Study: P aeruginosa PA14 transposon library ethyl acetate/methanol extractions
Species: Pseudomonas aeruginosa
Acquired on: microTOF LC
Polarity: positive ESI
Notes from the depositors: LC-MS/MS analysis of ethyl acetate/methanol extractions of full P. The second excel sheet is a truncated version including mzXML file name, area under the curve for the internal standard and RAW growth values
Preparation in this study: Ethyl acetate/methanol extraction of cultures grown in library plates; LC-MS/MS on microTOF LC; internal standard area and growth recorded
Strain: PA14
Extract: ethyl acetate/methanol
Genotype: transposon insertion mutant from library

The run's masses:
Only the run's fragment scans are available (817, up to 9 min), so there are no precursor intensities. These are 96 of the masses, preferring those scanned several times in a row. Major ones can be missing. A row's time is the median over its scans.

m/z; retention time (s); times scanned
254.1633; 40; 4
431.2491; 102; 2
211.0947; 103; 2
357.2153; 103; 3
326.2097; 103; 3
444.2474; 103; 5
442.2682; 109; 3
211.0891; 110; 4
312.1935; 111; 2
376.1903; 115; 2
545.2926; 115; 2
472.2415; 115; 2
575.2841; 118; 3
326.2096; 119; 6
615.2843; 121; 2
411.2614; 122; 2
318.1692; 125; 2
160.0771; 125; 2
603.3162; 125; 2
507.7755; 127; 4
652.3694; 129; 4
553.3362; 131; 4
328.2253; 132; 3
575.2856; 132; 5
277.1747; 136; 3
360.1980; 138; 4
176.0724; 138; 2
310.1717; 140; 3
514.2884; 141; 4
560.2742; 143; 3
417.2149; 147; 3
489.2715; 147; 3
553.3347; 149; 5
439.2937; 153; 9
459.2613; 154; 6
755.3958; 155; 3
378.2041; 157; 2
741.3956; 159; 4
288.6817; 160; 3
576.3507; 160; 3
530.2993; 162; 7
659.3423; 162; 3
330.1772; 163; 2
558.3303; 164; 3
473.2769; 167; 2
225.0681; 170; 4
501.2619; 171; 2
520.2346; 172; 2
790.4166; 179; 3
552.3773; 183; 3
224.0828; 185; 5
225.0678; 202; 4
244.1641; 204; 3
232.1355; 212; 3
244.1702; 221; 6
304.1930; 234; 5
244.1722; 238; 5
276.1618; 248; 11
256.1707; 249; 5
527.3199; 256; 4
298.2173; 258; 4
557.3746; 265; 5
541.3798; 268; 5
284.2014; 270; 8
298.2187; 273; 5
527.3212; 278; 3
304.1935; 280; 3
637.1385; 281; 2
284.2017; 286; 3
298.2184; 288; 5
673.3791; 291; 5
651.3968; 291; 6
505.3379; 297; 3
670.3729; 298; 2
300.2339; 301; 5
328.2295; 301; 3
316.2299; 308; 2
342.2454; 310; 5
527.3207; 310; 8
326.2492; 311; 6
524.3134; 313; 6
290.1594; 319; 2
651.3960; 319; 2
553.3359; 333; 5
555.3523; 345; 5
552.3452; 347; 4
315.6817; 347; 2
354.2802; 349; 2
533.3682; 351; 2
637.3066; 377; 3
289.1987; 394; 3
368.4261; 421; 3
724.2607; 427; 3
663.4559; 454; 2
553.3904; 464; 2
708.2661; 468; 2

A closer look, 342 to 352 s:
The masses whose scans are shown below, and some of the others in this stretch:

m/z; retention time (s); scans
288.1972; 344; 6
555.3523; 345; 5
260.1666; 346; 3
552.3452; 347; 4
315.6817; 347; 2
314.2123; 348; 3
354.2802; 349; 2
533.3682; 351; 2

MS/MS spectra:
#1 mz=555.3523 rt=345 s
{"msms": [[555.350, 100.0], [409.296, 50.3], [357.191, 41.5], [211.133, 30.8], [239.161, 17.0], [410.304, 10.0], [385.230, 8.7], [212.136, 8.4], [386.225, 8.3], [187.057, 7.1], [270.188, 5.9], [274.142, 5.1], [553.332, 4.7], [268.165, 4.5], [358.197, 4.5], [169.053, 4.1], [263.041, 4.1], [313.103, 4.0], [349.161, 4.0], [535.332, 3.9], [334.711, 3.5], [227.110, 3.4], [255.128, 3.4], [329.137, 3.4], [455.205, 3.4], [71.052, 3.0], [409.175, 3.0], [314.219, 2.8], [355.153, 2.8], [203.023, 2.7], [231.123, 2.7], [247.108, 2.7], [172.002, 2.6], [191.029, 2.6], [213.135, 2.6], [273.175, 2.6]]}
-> [M+Na]+ of C28H52O9; a weak lead is CCCCCCCCCC(CC(=O)O)OC(=O)CC(CCCCCCC)OC1OC(C)C(O)C(O)C1O or something close to it.
Candidates for C28H52O9 [M+Na]+, with the chance of each: CCCCCCCCCC(CC(=O)O)OC(=O)CC(CCCCCCC)OC1OC(C)C(O)C(O)C1O, p=41%; CCCCCCCCCC(CC(=O)OC(CCCCCCC)CC(=O)O)OC1OC(C)C(O)C(O)C1O, p=14%; other, p=45%
Assigned peaks: 555.350 C28H52NaO9+ (precursor); 239.161 C12H24NaO3+; 227.110 C8H19O7+; 211.133 C12H19O3+; 187.057 C6H12NaO5+

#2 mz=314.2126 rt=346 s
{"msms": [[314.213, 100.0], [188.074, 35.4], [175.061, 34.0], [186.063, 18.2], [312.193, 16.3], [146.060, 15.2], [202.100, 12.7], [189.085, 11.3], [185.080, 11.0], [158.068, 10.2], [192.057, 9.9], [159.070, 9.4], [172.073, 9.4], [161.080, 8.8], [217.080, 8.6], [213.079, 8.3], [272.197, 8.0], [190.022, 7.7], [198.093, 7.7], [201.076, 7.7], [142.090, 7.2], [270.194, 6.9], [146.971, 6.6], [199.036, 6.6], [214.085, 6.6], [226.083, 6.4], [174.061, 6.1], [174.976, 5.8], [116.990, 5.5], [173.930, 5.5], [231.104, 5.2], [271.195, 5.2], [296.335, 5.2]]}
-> Ion C20H28NO2+, likely [M+H]+ of C20H27NO2; structure open.

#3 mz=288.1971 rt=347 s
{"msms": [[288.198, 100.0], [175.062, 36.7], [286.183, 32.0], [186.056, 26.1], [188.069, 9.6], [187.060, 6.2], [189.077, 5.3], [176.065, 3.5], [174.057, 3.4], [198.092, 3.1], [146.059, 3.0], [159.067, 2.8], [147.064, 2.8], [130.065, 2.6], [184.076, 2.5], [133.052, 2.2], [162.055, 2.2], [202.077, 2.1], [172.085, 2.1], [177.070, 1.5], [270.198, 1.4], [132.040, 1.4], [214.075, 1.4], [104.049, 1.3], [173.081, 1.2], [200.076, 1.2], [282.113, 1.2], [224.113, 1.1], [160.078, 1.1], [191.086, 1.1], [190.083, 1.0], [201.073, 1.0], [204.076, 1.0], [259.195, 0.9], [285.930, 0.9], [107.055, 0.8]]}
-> Ion formula C18H26NO2+; adduct and structure open.

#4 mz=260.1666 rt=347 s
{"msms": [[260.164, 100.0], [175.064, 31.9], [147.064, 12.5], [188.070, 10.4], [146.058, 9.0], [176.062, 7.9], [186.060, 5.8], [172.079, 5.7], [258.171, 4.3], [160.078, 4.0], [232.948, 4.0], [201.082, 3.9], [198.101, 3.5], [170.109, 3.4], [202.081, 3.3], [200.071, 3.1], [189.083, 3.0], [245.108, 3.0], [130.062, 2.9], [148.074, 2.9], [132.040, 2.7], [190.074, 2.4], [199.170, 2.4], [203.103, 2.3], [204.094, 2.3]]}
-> Tentatively 2-heptyl-3-hydroxy-4(1H)-Quinolone, CCCCCCCc1nc2ccccc2c(O)c1O (C16H21NO2, [M+H]+).

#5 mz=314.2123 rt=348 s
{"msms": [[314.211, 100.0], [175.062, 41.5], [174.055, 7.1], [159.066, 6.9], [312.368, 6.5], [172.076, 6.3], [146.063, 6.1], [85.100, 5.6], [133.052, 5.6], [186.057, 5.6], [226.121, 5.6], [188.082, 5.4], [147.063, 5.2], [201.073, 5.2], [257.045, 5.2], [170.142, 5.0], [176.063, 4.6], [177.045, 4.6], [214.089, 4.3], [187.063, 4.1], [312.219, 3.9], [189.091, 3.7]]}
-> Ion formula probably C20H28NO2+.
Candidates for C20H27NO2 [M+H]+, with the chance of each: 1-hydroxy-2-[(Z)-undec-4-enyl]quinolin-4-one, CCCCCCC=CCCCc1cc(=O)c2ccccc2n1O, p=20%; 2-((Z)-undec-4'-enyl)-4-hydroxyquinoline N-oxide, CCCCCCC=CCCCc1cc(O)c2ccccc2[n+]1[O-], p=8%; CCCCCCCC=CCc1c(C)c(=O)c2ccccc2n1O (in silico), p=4%; other, p=68%
Assigned peaks: 314.211 C20H28NO2+ (precursor); 226.121 C15H16NO+; 214.089 C13H12NO2+; 189.091 C12H13O2+; 174.055 C10H8NO2+; 172.076 C11H10NO+; 85.100 C6H13+

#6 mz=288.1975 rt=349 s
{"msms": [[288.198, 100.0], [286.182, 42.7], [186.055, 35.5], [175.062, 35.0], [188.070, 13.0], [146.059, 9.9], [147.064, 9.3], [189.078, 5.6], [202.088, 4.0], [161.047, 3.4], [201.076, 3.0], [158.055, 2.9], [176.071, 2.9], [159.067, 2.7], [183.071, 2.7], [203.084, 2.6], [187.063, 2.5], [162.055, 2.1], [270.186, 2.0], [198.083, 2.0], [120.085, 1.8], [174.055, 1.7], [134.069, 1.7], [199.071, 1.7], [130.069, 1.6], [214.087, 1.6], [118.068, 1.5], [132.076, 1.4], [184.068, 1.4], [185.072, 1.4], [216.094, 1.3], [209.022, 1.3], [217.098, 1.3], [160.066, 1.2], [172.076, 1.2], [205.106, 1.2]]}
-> Probably not a sample metabolite as such: calcium adduct ion, CaC17H30N+.

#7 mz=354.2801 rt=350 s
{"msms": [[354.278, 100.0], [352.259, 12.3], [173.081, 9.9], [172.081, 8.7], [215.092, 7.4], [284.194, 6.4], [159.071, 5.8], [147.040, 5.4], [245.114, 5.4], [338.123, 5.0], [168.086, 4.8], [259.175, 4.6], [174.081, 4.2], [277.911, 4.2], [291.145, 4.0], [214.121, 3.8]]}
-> Ion formula probably C24H36NO+. A better scan would help confirm this.

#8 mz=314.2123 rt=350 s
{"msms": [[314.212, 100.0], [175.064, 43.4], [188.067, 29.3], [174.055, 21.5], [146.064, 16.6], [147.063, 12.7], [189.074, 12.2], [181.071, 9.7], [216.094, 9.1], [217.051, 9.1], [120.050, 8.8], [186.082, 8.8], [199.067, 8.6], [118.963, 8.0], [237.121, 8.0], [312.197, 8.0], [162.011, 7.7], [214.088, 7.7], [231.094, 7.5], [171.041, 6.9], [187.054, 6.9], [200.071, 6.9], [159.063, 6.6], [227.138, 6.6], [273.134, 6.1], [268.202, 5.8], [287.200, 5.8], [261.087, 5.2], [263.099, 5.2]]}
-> Ion C20H28NO2+, likely [M+H]+ of C20H27NO2; structure open.

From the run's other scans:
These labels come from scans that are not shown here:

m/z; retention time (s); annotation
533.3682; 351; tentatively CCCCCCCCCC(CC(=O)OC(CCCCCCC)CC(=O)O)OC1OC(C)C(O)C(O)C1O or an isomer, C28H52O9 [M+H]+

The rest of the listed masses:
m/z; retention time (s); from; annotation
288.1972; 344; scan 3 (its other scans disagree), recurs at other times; probably C18H26NO2+ (perhaps background, or a peak's tail)
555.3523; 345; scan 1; tentatively CCCCCCCCCC(CC(=O)O)OC(=O)CC(CCCCCCC)OC1OC(C)C(O)C(O)C1O or an isomer, C28H52O9 [M+Na]+
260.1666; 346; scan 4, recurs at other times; tentatively 2-heptyl-3-hydroxy-4(1H)-Quinolone, C16H21NO2 [M+H]+ (perhaps background, or a peak's tail)
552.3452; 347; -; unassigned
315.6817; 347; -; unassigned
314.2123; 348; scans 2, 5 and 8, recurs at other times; probably C20H27NO2 [M+H]+ (perhaps background, or a peak's tail)
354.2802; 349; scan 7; tentatively C24H36NO+